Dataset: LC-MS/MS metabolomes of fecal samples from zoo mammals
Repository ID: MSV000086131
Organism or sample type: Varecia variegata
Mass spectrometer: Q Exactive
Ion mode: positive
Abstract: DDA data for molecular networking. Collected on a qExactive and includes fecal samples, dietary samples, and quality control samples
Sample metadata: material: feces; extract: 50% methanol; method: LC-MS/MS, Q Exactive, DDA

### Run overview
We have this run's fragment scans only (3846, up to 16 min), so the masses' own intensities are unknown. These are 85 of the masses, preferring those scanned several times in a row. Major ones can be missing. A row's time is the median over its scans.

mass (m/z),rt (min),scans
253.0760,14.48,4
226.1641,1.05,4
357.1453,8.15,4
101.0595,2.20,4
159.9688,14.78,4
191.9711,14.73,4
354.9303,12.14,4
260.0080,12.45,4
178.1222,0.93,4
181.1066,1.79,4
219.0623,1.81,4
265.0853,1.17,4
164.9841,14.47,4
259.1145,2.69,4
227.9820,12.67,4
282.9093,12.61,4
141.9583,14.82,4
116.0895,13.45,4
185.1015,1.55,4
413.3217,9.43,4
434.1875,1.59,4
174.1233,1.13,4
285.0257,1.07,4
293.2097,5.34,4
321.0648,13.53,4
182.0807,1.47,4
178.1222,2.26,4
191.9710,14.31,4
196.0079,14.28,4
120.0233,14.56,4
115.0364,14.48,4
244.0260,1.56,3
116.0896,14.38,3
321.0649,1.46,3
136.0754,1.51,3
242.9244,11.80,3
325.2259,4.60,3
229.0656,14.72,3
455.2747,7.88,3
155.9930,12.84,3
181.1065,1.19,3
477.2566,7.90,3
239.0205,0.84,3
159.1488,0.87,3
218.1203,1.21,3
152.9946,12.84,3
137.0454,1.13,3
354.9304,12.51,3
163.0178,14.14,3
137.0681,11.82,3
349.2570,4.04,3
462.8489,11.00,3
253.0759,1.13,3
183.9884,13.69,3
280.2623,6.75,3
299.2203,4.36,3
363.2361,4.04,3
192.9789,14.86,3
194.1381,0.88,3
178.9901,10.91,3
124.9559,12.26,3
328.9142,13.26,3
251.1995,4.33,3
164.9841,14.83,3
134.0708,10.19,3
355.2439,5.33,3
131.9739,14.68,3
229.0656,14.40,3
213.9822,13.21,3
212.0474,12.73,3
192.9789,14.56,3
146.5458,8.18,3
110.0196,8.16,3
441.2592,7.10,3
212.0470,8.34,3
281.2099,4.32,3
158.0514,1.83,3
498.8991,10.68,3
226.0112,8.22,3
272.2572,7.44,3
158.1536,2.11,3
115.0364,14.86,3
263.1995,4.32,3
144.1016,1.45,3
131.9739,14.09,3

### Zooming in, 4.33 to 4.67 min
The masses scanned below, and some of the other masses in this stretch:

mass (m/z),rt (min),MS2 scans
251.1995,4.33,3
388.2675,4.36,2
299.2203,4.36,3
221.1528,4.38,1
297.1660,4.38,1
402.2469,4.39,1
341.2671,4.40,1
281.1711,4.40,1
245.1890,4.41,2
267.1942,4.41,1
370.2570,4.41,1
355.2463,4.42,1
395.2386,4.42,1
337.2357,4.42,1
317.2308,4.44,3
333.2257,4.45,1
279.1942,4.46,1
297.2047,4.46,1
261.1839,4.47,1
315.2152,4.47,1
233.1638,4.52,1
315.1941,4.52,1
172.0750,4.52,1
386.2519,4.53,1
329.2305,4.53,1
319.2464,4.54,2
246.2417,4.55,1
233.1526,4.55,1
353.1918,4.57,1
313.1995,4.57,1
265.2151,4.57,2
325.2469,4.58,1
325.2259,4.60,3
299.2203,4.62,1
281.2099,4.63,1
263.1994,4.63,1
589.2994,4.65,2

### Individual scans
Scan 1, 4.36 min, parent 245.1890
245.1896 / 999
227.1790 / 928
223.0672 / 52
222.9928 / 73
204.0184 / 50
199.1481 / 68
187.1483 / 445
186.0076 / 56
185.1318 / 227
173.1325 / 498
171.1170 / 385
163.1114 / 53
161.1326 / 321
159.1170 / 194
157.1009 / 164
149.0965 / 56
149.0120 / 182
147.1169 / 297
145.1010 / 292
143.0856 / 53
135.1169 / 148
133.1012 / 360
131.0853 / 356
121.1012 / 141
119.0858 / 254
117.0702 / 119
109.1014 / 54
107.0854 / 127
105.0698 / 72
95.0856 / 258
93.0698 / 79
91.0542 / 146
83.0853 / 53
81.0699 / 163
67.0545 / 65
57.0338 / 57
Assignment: The ion is C17H25O+. Estimated probability 1.00.
Fragment ions: 245.1896 = C17H25O+ precursor; 227.1790 = C17H23+ (H2O lost); 199.1481 = C15H19+ (C2H6O lost); 187.1483 = C14H19+ (C3H6O lost); 185.1318 = C14H17+ (C3H8O lost); 173.1325 = C13H17+ (C4H8O lost); 171.1170 = C13H15+ (C4H10O lost); 163.1114 = C11H15O+ (C6H10 lost); 161.1326 = C12H17+ (C5H8O lost); 159.1170 = C12H15+ (C5H10O lost); 157.1009 = C12H13+ (C5H12O lost); 149.0965 = C10H13O+ (C7H12 lost); 147.1169 = C11H15+ (C6H10O lost); 145.1010 = C11H13+ (C6H12O lost); 143.0856 = C11H11+ (C6H14O lost); 135.1169 = C10H15+ (C7H10O lost); 133.1012 = C10H13+ (C7H12O lost); 131.0853 = C10H11+ (C7H14O lost); 121.1012 = C9H13+ (C8H12O lost); 119.0858 = C9H11+ (C8H14O lost); 117.0702 = C9H9+ (C8H16O lost); 109.1014 = C8H13+ (C9H12O lost); 107.0854 = C8H11+ (C9H14O lost); 105.0698 = C8H9+ (C9H16O lost); 95.0856 = C7H11+ (C10H14O lost); 93.0698 = C7H9+ (C10H16O lost); 91.0542 = C7H7+ (C10H18O lost); 83.0853 = C6H11+ (C11H14O lost); 81.0699 = C6H9+ (C11H16O lost); 67.0545 = C5H7+ (C12H18O lost); 57.0338 = C3H5O+ (C14H20 lost)

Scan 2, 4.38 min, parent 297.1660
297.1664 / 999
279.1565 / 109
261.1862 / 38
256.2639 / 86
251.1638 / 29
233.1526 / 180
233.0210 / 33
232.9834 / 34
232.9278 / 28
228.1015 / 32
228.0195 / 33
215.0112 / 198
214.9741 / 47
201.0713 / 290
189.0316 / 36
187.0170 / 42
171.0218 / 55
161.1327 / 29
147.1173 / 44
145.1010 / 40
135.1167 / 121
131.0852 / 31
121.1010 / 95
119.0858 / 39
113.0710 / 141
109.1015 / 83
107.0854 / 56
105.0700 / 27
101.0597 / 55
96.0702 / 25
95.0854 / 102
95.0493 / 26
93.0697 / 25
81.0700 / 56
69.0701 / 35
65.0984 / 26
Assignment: The ion is C14H26NaO5+. Another ion of the same compound would help confirm this.

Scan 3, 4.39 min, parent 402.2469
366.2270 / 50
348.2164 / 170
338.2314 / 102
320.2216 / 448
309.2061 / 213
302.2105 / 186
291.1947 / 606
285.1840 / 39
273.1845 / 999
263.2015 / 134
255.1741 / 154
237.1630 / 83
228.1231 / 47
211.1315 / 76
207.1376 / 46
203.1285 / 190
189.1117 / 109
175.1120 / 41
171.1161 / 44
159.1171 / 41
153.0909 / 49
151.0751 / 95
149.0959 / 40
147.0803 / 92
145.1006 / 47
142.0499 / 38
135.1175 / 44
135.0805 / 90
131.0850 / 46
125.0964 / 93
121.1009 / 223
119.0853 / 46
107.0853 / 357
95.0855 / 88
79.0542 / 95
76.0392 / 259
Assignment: C20H36NO7+; most likely C20H35NO7 as [M+H]+. No structure assigned. Estimated probability 0.89. Likely class: Carboxylic acids and derivatives.
Possible structures for C20H35NO7 [M+H]+ (probability): CCC(O)C=CC1OC(C(O)CCCCCCCC(=O)NCC(=O)O)CC1O (in silico), p=8%; CCC(O)C=CC(O)C1CC(O)C(CCCCCCCC(=O)NCC(=O)O)O1 (in silico), p=3%; none of these, p=89%
Fragment ions: 366.2270 = C20H32NO5+ (2 H2O lost); 348.2164 = C20H30NO4+ (3 H2O lost); 338.2314 = C19H32NO4+ (CH2O2 + H2O lost); 320.2216 = C19H30NO3+; 309.2061 = C18H29O4+ (C2H7NO3 lost); 302.2105 = C19H28NO2+; 291.1947 = C18H27O3+; 273.1845 = C18H25O2+; 255.1741 = C18H23O+; 237.1630 = C18H21+; 228.1231 = C11H18NO4+ (C9H18O3 lost); 207.1376 = C13H19O2+ (C7H17NO5 lost); 203.1285 = C10H19O4+ (C10H17NO3 lost); 189.1117 = C9H17O4+; 175.1120 = C12H15O+; 171.1161 = C13H15+; 159.1171 = C12H15+; 153.0909 = C9H13O2+; 151.0751 = C9H11O2+; 149.0959 = C10H13O+; 147.0803 = C10H11O+; 145.1006 = C11H13+; 135.1175 = C10H15+; 135.0805 = C9H11O+; 131.0850 = C10H11+; 125.0964 = C8H13O+; 121.1009 = C9H13+; 119.0853 = C9H11+; 107.0853 = C8H11+; 95.0855 = C7H11+; 79.0542 = C6H7+; 76.0392 = C2H6NO2+

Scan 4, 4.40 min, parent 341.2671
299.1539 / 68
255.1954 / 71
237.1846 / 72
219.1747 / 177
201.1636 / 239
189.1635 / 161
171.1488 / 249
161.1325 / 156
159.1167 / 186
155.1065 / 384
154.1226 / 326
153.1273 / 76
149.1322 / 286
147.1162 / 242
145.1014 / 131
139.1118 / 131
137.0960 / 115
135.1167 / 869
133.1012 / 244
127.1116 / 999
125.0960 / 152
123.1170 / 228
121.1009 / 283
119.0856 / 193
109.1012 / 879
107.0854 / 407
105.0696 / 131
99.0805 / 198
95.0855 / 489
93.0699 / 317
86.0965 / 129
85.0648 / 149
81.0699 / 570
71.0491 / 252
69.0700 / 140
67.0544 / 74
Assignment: Fragments with one fitting formula: 155.1065 C9H15O2+, 153.1273 C10H17O+, 149.1322 C11H17+, 139.1118 C9H15O+, 137.0960 C9H13O+, 135.1167 C10H15+, 133.1012 C10H13+, 127.1116 C8H15O+, 125.0960 C8H13O+, 123.1170 C9H15+, 121.1009 C9H13+, 119.0856 C9H11+, 109.1012 C8H13+, 107.0854 C8H11+, 105.0696 C8H9+, 99.0805 C6H11O+, 95.0855 C7H11+, 93.0699 C7H9+, 86.0965 C5H12N+, 85.0648 C5H9O+, 81.0699 C6H9+, 71.0491 C4H7O+, 69.0700 C5H9+, 67.0544 C5H7+. No confident formula. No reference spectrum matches.

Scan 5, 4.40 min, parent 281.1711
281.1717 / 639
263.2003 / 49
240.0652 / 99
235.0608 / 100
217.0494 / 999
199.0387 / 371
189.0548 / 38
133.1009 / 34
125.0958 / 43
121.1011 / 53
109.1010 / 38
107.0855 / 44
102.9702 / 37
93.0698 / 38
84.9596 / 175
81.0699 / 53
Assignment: Ion formula probably C14H26NaO4+. Another ion of the same compound would help confirm this. Some main peaks are unassigned, so the spectrum may be mixed.

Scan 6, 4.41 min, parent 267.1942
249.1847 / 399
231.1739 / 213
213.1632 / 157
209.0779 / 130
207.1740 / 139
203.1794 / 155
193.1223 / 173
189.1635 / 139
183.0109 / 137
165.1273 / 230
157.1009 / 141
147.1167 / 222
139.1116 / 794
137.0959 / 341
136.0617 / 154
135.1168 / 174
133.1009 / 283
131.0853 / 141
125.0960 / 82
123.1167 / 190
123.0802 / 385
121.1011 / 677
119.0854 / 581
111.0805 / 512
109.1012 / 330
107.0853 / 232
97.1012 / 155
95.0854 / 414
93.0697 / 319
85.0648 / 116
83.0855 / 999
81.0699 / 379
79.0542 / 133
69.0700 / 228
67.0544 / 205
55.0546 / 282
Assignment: The ion is C16H27O3+. Estimated probability 0.99.
Fragment ions: 249.1847 = C16H25O2+ (H2O lost); 231.1739 = C16H23O+ (2 H2O lost); 213.1632 = C16H21+ (3 H2O lost); 207.1740 = C14H23O+ (C2H4O2 lost); 203.1794 = C15H23+ (CH2O2 + H2O lost); 193.1223 = C12H17O2+ (C4H10O lost); 189.1635 = C14H21+ (C2H6O3 lost); 165.1273 = C11H17O+ (C5H10O2 lost); 147.1167 = C11H15+ (C5H12O3 lost); 139.1116 = C9H15O+ (C7H12O2 lost); 137.0959 = C9H13O+ (C7H14O2 lost); 135.1168 = C10H15+ (C6H12O3 lost); 133.1009 = C10H13+ (C6H14O3 lost); 131.0853 = C10H11+; 125.0960 = C8H13O+ (C8H14O2 lost); 123.1167 = C9H15+ (C7H12O3 lost); 123.0802 = C8H11O+ (C8H16O2 lost); 121.1011 = C9H13+ (C7H14O3 lost); 119.0854 = C9H11+ (C7H16O3 lost); 111.0805 = C7H11O+ (C9H16O2 lost); 109.1012 = C8H13+ (C8H14O3 lost); 107.0853 = C8H11+ (C8H16O3 lost); 97.1012 = C7H13+ (C9H14O3 lost); 95.0854 = C7H11+ (C9H16O3 lost); 93.0697 = C7H9+ (C9H18O3 lost); 85.0648 = C5H9O+ (C11H18O2 lost); 83.0855 = C6H11+ (C10H16O3 lost); 81.0699 = C6H9+ (C10H18O3 lost); 79.0542 = C6H7+ (C10H20O3 lost); 69.0700 = C5H9+ (C11H18O3 lost); 67.0544 = C5H7+; 55.0546 = C4H7+

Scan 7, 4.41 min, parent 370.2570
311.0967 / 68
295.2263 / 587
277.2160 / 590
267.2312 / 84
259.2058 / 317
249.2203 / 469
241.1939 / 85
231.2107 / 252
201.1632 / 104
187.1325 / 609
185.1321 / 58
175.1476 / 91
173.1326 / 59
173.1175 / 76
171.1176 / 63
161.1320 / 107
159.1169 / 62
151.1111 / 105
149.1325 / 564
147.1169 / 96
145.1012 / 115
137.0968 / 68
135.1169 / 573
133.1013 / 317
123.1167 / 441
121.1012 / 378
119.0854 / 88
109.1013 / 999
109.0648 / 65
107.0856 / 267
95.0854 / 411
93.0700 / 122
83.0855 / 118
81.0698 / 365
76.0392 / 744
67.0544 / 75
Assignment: The ion is C20H36NO5+. Estimated probability 0.99. Likely class: Carboxylic acids and derivatives.
Fragment ions: 295.2263 = C18H31O3+ (C2H5NO2 lost); 277.2160 = C18H29O2+ (C2H7NO3 lost); 267.2312 = C17H31O2+ (C3H5NO3 lost); 259.2058 = C18H27O+; 249.2203 = C17H29O+ (C3H7NO4 lost); 231.2107 = C17H27+ (C3H9NO5 lost); 201.1632 = C15H21+; 187.1325 = C10H19O3+ (C10H17NO2 lost); 185.1321 = C14H17+; 175.1476 = C13H19+ (C7H17NO5 lost); 173.1326 = C13H17+; 173.1175 = C9H17O3+ (C11H19NO2 lost); 171.1176 = C13H15+; 161.1320 = C12H17+; 159.1169 = C12H15+; 151.1111 = C10H15O+; 149.1325 = C11H17+; 147.1169 = C11H15+; 145.1012 = C11H13+; 137.0968 = C9H13O+; 135.1169 = C10H15+; 133.1013 = C10H13+; 123.1167 = C9H15+; 121.1012 = C9H13+; 119.0854 = C9H11+; 109.1013 = C8H13+; 109.0648 = C7H9O+; 107.0856 = C8H11+; 95.0854 = C7H11+; 93.0700 = C7H9+; 83.0855 = C6H11+; 81.0698 = C6H9+; 76.0392 = C2H6NO2+; 67.0544 = C5H7+

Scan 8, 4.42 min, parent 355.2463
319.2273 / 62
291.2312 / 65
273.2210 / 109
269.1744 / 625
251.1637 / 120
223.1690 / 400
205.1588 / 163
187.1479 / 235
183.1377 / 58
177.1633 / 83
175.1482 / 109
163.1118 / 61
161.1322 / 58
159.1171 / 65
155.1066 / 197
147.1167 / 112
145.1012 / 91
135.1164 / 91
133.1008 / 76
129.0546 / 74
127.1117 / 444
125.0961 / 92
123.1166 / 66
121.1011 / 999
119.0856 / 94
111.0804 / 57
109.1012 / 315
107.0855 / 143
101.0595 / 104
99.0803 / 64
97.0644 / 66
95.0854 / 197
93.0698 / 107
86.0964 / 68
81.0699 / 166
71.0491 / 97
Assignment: C20H35O5+; most likely C20H34O5 as [M+H]+. No structure assigned. Estimated probability 0.82.
Possible structures for C20H34O5 [M+H]+ (probability): CCC1OC(=O)C(C)C(O)C(C)C(O)C(C)CCC(=O)C(C)=CC1C, p=8%; CCC1OC(=O)C(C)C(O)CC(O)C(C)CC(C)C(=O)C(C)=CC1C, p=4%; none of these, p=88%
Fragment ions: 319.2273 = C20H31O3+ (2 H2O lost); 291.2312 = C19H31O2+ (CH2O2 + H2O lost); 273.2210 = C19H29O+; 269.1744 = C15H25O4+ (C5H10O lost); 251.1637 = C15H23O3+ (C5H12O2 lost); 223.1690 = C14H23O2+ (C6H12O3 lost); 205.1588 = C14H21O+ (C6H14O4 lost); 187.1479 = C14H19+; 183.1377 = C11H19O2+ (C9H16O3 lost); 177.1633 = C13H21+ (C7H14O5 lost); 175.1482 = C13H19+ (C7H16O5 lost); 163.1118 = C11H15O+ (C9H20O4 lost); 161.1322 = C12H17+ (C8H18O5 lost); 159.1171 = C12H15+; 155.1066 = C9H15O2+; 147.1167 = C11H15+; 145.1012 = C11H13+; 135.1164 = C10H15+; 133.1008 = C10H13+; 129.0546 = C6H9O3+; 127.1117 = C8H15O+; 125.0961 = C8H13O+; 123.1166 = C9H15+; 121.1011 = C9H13+; 119.0856 = C9H11+; 111.0804 = C7H11O+; 109.1012 = C8H13+; 107.0855 = C8H11+; 101.0595 = C5H9O2+; 99.0803 = C6H11O+; 97.0644 = C6H9O+; 95.0854 = C7H11+; 93.0698 = C7H9+; 81.0699 = C6H9+; 71.0491 = C4H7O+

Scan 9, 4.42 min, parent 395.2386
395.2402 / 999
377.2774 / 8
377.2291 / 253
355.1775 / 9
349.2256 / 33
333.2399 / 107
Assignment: The ion is C20H36NaO6+. Estimated probability 0.92.
Fragment ions: 395.2402 = C20H36NaO6+ precursor; 377.2291 = C20H34NaO5+ (H2O lost); 333.2399 = C19H34NaO3+ (CH2O3 lost)

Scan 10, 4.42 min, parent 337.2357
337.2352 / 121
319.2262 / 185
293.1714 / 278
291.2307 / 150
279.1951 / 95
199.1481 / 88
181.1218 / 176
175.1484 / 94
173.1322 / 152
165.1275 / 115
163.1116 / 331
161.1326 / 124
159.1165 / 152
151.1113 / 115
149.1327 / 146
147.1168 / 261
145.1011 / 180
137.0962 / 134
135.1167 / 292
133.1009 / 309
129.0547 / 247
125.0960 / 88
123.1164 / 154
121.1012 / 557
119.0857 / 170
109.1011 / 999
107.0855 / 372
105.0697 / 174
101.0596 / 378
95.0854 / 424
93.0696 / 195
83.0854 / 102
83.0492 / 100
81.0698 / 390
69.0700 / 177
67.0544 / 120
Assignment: Comes out with scan 8, and the two masses fit one molecule, C20H34O5, as [M+H]+ there and [M+H-H2O]+ here. The ion is then C20H33O4+.
Fragment ions: 337.2352 = C20H33O4+ precursor; 319.2262 = C20H31O3+ (H2O lost); 291.2307 = C19H31O2+ (CH2O2 lost); 279.1951 = C17H27O3+ (C3H6O lost); 181.1218 = C11H17O2+ (C9H16O2 lost); 175.1484 = C13H19+ (C7H14O4 lost); 173.1322 = C13H17+ (C7H16O4 lost); 165.1275 = C11H17O+ (C9H16O3 lost); 163.1116 = C11H15O+ (C9H18O3 lost); 161.1326 = C12H17+ (C8H16O4 lost); 159.1165 = C12H15+ (C8H18O4 lost); 151.1113 = C10H15O+ (C10H18O3 lost); 149.1327 = C11H17+ (C9H16O4 lost); 147.1168 = C11H15+ (C9H18O4 lost); 145.1011 = C11H13+ (C9H20O4 lost); 137.0962 = C9H13O+; 135.1167 = C10H15+; 133.1009 = C10H13+; 129.0547 = C6H9O3+; 125.0960 = C8H13O+; 123.1164 = C9H15+; 121.1012 = C9H13+; 119.0857 = C9H11+; 109.1011 = C8H13+; 107.0855 = C8H11+; 105.0697 = C8H9+; 101.0596 = C5H9O2+; 95.0854 = C7H11+; 93.0696 = C7H9+; 83.0854 = C6H11+; 83.0492 = C5H7O+; 81.0698 = C6H9+; 69.0700 = C5H9+; 67.0544 = C5H7+

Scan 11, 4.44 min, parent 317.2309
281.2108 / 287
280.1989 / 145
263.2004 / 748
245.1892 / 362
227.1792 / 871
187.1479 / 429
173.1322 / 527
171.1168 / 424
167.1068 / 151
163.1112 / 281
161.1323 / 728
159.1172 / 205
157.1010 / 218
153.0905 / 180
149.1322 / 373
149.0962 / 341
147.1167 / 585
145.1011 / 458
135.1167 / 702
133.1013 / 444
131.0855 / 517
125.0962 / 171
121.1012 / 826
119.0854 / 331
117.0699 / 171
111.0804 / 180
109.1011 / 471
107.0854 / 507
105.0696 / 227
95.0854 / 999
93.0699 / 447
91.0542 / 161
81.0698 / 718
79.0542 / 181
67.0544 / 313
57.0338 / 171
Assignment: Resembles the [M+H]+ spectrum of 13,14-dihydro Prostaglandin F1-alpha (CCCCCC(O)CCC1C(O)CC(O)C1CCCCCCC(=O)O, m/z 359.2792); the precursor differs by -C3H6. (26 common, 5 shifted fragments) That gives C17H32O5 ([M+H]+). Treat the relationship as a lead only.
Fragment ions: 281.2108 = C17H29O3+ (2 H2O lost); 263.2004 = C17H27O2+ (3 H2O lost); 245.1892 = C17H25O+; 227.1792 = C17H23+; 187.1479 = C14H19+; 173.1322 = C13H17+; 161.1323 = C12H17+; 159.1172 = C12H15+; 157.1010 = C12H13+; 149.1322 = C11H17+; 147.1167 = C11H15+; 145.1011 = C11H13+; 135.1167 = C10H15+; 133.1013 = C10H13+; 131.0855 = C10H11+; 121.1012 = C9H13+; 119.0854 = C9H11+; 117.0699 = C9H9+; 109.1011 = C8H13+; 107.0854 = C8H11+; 105.0696 = C8H9+; 95.0854 = C7H11+; 93.0699 = C7H9+; 91.0542 = C7H7+; 81.0698 = C6H9+; 79.0542 = C6H7+; 67.0544 = C5H7+; 57.0338 = C3H5O+

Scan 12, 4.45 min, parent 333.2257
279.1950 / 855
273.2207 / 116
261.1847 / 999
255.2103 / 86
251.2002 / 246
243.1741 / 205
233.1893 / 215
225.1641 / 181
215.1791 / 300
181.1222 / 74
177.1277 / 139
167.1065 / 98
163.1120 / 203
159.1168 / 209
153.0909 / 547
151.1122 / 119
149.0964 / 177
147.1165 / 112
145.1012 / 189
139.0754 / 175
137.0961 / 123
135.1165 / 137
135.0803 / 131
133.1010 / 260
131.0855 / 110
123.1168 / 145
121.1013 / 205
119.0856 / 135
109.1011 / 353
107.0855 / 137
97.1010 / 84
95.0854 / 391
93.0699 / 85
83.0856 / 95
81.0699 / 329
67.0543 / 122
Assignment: Ion formula probably C17H33O6+. Estimated probability 0.77.
Fragment ions: 279.1950 = C17H27O3+ (3 H2O lost); 261.1847 = C17H25O2+; 251.2002 = C16H27O2+; 243.1741 = C17H23O+; 233.1893 = C16H25O+; 215.1791 = C16H23+; 181.1222 = C11H17O2+; 177.1277 = C12H17O+; 167.1065 = C10H15O2+; 163.1120 = C11H15O+; 159.1168 = C12H15+; 153.0909 = C9H13O2+; 151.1122 = C10H15O+; 149.0964 = C10H13O+; 147.1165 = C11H15+; 145.1012 = C11H13+; 139.0754 = C8H11O2+; 137.0961 = C9H13O+; 135.1165 = C10H15+; 135.0803 = C9H11O+; 133.1010 = C10H13+; 131.0855 = C10H11+; 123.1168 = C9H15+; 121.1013 = C9H13+; 119.0856 = C9H11+; 109.1011 = C8H13+; 107.0855 = C8H11+; 97.1010 = C7H13+; 95.0854 = C7H11+; 93.0699 = C7H9+; 83.0856 = C6H11+; 81.0699 = C6H9+; 67.0543 = C5H7+

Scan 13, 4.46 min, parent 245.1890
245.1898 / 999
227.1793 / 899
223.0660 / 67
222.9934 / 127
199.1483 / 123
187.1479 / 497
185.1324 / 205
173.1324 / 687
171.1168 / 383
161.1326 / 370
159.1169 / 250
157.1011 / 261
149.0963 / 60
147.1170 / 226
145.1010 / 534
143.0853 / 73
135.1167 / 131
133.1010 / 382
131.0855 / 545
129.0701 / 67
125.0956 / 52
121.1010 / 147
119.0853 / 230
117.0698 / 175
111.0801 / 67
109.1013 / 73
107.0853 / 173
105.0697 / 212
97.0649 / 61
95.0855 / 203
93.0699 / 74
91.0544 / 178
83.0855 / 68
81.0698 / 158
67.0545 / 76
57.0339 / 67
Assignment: The ion is C17H25O+. Estimated probability 1.00.
Fragment ions: 245.1898 = C17H25O+ precursor; 227.1793 = C17H23+ (H2O lost); 199.1483 = C15H19+ (C2H6O lost); 187.1479 = C14H19+ (C3H6O lost); 185.1324 = C14H17+ (C3H8O lost); 173.1324 = C13H17+ (C4H8O lost); 171.1168 = C13H15+ (C4H10O lost); 161.1326 = C12H17+ (C5H8O lost); 159.1169 = C12H15+ (C5H10O lost); 157.1011 = C12H13+ (C5H12O lost); 149.0963 = C10H13O+ (C7H12 lost); 147.1170 = C11H15+ (C6H10O lost); 145.1010 = C11H13+ (C6H12O lost); 143.0853 = C11H11+ (C6H14O lost); 135.1167 = C10H15+ (C7H10O lost); 133.1010 = C10H13+ (C7H12O lost); 131.0855 = C10H11+ (C7H14O lost); 129.0701 = C10H9+ (C7H16O lost); 125.0956 = C8H13O+ (C9H12 lost); 121.1010 = C9H13+ (C8H12O lost); 119.0853 = C9H11+ (C8H14O lost); 117.0698 = C9H9+ (C8H16O lost); 111.0801 = C7H11O+ (C10H14 lost); 109.1013 = C8H13+ (C9H12O lost); 107.0853 = C8H11+ (C9H14O lost); 105.0697 = C8H9+ (C9H16O lost); 97.0649 = C6H9O+ (C11H16 lost); 95.0855 = C7H11+ (C10H14O lost); 93.0699 = C7H9+ (C10H16O lost); 91.0544 = C7H7+ (C10H18O lost); 83.0855 = C6H11+ (C11H14O lost); 81.0698 = C6H9+ (C11H16O lost); 67.0545 = C5H7+ (C12H18O lost); 57.0339 = C3H5O+ (C14H20 lost)

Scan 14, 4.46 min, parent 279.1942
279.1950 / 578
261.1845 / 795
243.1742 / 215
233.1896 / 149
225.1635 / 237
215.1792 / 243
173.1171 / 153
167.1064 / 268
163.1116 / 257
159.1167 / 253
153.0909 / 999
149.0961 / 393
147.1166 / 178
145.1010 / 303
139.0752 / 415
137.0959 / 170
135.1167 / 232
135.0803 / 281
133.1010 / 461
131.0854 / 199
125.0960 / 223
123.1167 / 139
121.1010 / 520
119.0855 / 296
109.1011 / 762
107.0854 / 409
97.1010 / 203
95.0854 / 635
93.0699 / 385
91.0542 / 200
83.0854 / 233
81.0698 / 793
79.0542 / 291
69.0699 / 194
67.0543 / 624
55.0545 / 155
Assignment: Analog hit: FA 18:2;O3 | [M+H-2H2O]+ | delta -14.0157 | -CH2. (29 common, 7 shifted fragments) Ion formula C17H27O3+. The formula is firmer than the structure.
Fragment ions: 279.1950 = C17H27O3+ precursor; 261.1845 = C17H25O2+ (H2O lost); 243.1742 = C17H23O+ (2 H2O lost); 233.1896 = C16H25O+ (CH2O2 lost); 225.1635 = C17H21+ (3 H2O lost); 215.1792 = C16H23+ (CH2O2 + H2O lost); 163.1116 = C11H15O+ (C6H12O2 lost); 159.1167 = C12H15+ (C5H12O3 lost); 149.0961 = C10H13O+ (C7H14O2 lost); 147.1166 = C11H15+ (C6H12O3 lost); 145.1010 = C11H13+ (C6H14O3 lost); 137.0959 = C9H13O+ (C8H14O2 lost); 135.1167 = C10H15+ (C7H12O3 lost); 135.0803 = C9H11O+ (C8H16O2 lost); 133.1010 = C10H13+ (C7H14O3 lost); 131.0854 = C10H11+ (C7H16O3 lost); 125.0960 = C8H13O+ (C9H14O2 lost); 123.1167 = C9H15+ (C8H12O3 lost); 121.1010 = C9H13+ (C8H14O3 lost); 119.0855 = C9H11+ (C8H16O3 lost); 109.1011 = C8H13+ (C9H14O3 lost); 107.0854 = C8H11+ (C9H16O3 lost); 97.1010 = C7H13+ (C10H14O3 lost); 95.0854 = C7H11+ (C10H16O3 lost); 93.0699 = C7H9+ (C10H18O3 lost); 91.0542 = C7H7+ (C10H20O3 lost); 83.0854 = C6H11+ (C11H16O3 lost); 81.0698 = C6H9+ (C11H18O3 lost); 79.0542 = C6H7+; 69.0699 = C5H9+; 67.0543 = C5H7+; 55.0545 = C4H7+

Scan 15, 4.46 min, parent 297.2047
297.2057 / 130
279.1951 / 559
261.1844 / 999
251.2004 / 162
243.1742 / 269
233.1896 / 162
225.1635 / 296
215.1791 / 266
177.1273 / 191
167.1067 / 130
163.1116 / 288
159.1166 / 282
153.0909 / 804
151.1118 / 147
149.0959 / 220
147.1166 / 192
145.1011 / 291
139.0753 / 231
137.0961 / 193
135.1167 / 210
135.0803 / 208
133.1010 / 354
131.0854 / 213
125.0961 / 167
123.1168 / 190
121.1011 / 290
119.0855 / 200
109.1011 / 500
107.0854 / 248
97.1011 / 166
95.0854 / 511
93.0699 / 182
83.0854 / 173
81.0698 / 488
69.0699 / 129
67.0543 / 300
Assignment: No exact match. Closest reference: FA 18:2;O3 ([M+H-H2O]+ 311.2217), shifted by -14.0157 (-CH2). (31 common, 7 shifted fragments) Ion formula C17H29O4+. The formula is firmer than the structure.
Fragment ions: 297.2057 = C17H29O4+ precursor; 279.1951 = C17H27O3+ (H2O lost); 261.1844 = C17H25O2+ (2 H2O lost); 243.1742 = C17H23O+ (3 H2O lost); 225.1635 = C17H21+; 215.1791 = C16H23+; 177.1273 = C12H17O+ (C5H12O3 lost); 163.1116 = C11H15O+ (C6H14O3 lost); 159.1166 = C12H15+; 151.1118 = C10H15O+ (C7H14O3 lost); 149.0959 = C10H13O+ (C7H16O3 lost); 147.1166 = C11H15+ (C6H14O4 lost); 145.1011 = C11H13+; 137.0961 = C9H13O+ (C8H16O3 lost); 135.1167 = C10H15+ (C7H14O4 lost); 135.0803 = C9H11O+ (C8H18O3 lost); 133.1010 = C10H13+ (C7H16O4 lost); 131.0854 = C10H11+; 125.0961 = C8H13O+ (C9H16O3 lost); 123.1168 = C9H15+ (C8H14O4 lost); 121.1011 = C9H13+ (C8H16O4 lost); 119.0855 = C9H11+ (C8H18O4 lost); 109.1011 = C8H13+ (C9H16O4 lost); 107.0854 = C8H11+ (C9H18O4 lost); 97.1011 = C7H13+; 95.0854 = C7H11+; 93.0699 = C7H9+; 83.0854 = C6H11+; 81.0698 = C6H9+; 69.0699 = C5H9+; 67.0543 = C5H7+

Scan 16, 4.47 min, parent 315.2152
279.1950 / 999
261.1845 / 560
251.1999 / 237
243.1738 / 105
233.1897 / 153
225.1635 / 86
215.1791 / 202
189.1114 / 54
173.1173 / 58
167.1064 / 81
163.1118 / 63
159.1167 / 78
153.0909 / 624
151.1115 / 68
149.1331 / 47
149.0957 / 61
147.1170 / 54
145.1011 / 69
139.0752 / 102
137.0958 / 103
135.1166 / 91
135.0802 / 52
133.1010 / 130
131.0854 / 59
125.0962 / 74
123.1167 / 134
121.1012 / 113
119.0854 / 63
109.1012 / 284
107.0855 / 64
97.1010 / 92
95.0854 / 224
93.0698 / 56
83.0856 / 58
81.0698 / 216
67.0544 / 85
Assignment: C17H31O5+; most likely C17H30O5 as [M+H]+. No structure assigned. Estimated probability 0.87.
Possible structures for C17H30O5 [M+H]+ (probability): 9-oxoheptadecanedioic acid, O=C(O)CCCCCCCC(=O)CCCCCCCC(=O)O, p=20%; O=C(O)CCCCCCCCC(=O)CCCCCCC(=O)O (in silico), p=4%; none of these, p=76%
Fragment ions: 279.1950 = C17H27O3+ (2 H2O lost); 261.1845 = C17H25O2+ (3 H2O lost); 251.1999 = C16H27O2+ (CH2O2 + H2O lost); 243.1738 = C17H23O+; 233.1897 = C16H25O+; 225.1635 = C17H21+; 215.1791 = C16H23+; 189.1114 = C9H17O4+ (C8H14O lost); 173.1173 = C9H17O3+ (C8H14O2 lost); 167.1064 = C10H15O2+ (C7H16O3 lost); 163.1118 = C11H15O+; 159.1167 = C12H15+; 153.0909 = C9H13O2+ (C8H18O3 lost); 151.1115 = C10H15O+ (C7H16O4 lost); 149.1331 = C11H17+ (C6H14O5 lost); 149.0957 = C10H13O+; 147.1170 = C11H15+; 145.1011 = C11H13+; 139.0752 = C8H11O2+ (C9H20O3 lost); 137.0958 = C9H13O+ (C8H18O4 lost); 135.1166 = C10H15+ (C7H16O5 lost); 135.0802 = C9H11O+; 133.1010 = C10H13+; 131.0854 = C10H11+; 125.0962 = C8H13O+ (C9H18O4 lost); 123.1167 = C9H15+ (C8H16O5 lost); 121.1012 = C9H13+ (C8H18O5 lost); 119.0854 = C9H11+; 109.1012 = C8H13+; 107.0855 = C8H11+; 97.1010 = C7H13+; 95.0854 = C7H11+; 93.0698 = C7H9+; 83.0856 = C6H11+; 81.0698 = C6H9+; 67.0544 = C5H7+

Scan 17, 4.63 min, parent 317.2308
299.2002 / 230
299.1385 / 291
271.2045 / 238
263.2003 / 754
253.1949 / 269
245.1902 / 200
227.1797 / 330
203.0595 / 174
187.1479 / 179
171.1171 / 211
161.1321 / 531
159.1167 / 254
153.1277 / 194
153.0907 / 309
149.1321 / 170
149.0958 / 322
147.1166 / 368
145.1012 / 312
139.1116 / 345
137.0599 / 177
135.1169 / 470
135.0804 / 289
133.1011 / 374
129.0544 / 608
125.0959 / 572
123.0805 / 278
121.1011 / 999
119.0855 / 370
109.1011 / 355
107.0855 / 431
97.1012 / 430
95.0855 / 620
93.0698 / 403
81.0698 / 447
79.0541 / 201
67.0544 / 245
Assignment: C17H33O5+; most likely C17H32O5 as [M+H]+. No structure assigned. Estimated probability 0.95.
Fragment ions: 263.2003 = C17H27O2+ (3 H2O lost); 245.1902 = C17H25O+; 227.1797 = C17H23+; 187.1479 = C14H19+; 171.1171 = C13H15+; 161.1321 = C12H17+; 159.1167 = C12H15+; 153.1277 = C10H17O+ (C7H16O4 lost); 153.0907 = C9H13O2+; 149.1321 = C11H17+; 149.0958 = C10H13O+; 147.1166 = C11H15+; 145.1012 = C11H13+; 139.1116 = C9H15O+ (C8H18O4 lost); 137.0599 = C8H9O2+; 135.1169 = C10H15+; 135.0804 = C9H11O+; 133.1011 = C10H13+; 129.0544 = C6H9O3+ (C11H24O2 lost); 125.0959 = C8H13O+ (C9H20O4 lost); 123.0805 = C8H11O+; 121.1011 = C9H13+; 119.0855 = C9H11+; 109.1011 = C8H13+; 107.0855 = C8H11+; 97.1012 = C7H13+; 95.0855 = C7H11+; 93.0698 = C7H9+; 81.0698 = C6H9+; 79.0541 = C6H7+; 67.0544 = C5H7+

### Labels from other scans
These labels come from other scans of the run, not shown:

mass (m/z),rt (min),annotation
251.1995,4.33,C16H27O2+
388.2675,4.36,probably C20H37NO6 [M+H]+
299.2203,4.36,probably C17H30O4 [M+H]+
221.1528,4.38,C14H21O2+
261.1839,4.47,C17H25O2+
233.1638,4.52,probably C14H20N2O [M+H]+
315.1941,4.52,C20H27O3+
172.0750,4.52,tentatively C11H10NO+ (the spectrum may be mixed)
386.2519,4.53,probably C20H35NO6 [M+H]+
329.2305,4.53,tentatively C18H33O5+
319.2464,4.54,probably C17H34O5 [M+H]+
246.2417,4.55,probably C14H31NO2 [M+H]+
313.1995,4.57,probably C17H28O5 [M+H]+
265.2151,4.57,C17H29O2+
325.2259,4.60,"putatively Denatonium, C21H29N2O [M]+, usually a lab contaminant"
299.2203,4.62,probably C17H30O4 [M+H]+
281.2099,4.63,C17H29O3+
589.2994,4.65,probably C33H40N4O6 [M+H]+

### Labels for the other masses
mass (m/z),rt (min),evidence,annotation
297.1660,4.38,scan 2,probably C14H26NaO5+
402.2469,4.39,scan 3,probably C20H35NO7 [M+H]+
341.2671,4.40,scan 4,unknown
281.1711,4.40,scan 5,tentatively C14H26NaO4+ (the spectrum may be mixed)
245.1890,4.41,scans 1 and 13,C17H25O+
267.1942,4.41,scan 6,C16H27O3+
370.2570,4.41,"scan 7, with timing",probably [M+H-H2O]+ of the molecule that gives 388.2675 (C20H37NO6)
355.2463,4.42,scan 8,probably C20H34O5 [M+H]+
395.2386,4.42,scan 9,C20H36NaO6+
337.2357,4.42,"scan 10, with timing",probably [M+H-H2O]+ of the molecule that gives 355.2463 (C20H34O5)
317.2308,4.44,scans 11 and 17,probably C17H32O5 [M+H]+
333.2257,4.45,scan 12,tentatively C17H33O6+
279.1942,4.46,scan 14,C17H27O3+
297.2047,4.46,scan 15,C17H29O4+
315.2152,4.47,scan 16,probably C17H30O5 [M+H]+
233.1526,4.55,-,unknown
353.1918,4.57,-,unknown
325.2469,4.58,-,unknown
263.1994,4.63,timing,probably [M+H-2H2O]+ of the molecule that gives 299.2203 (C17H30O4)

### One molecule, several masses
- At 4.36 min, 2 masses probably come from one molecule, C20H37NO6: 388.2675 [M+H]+ and 370.2570 [M+H-H2O]+.
- At 4.42 min, 2 masses probably come from one molecule, C20H34O5: 355.2463 [M+H]+ and 337.2357 [M+H-H2O]+.
- At 4.62 min, 2 masses probably come from one molecule, C17H30O4: 299.2203 [M+H]+ and 263.1994 [M+H-2H2O]+.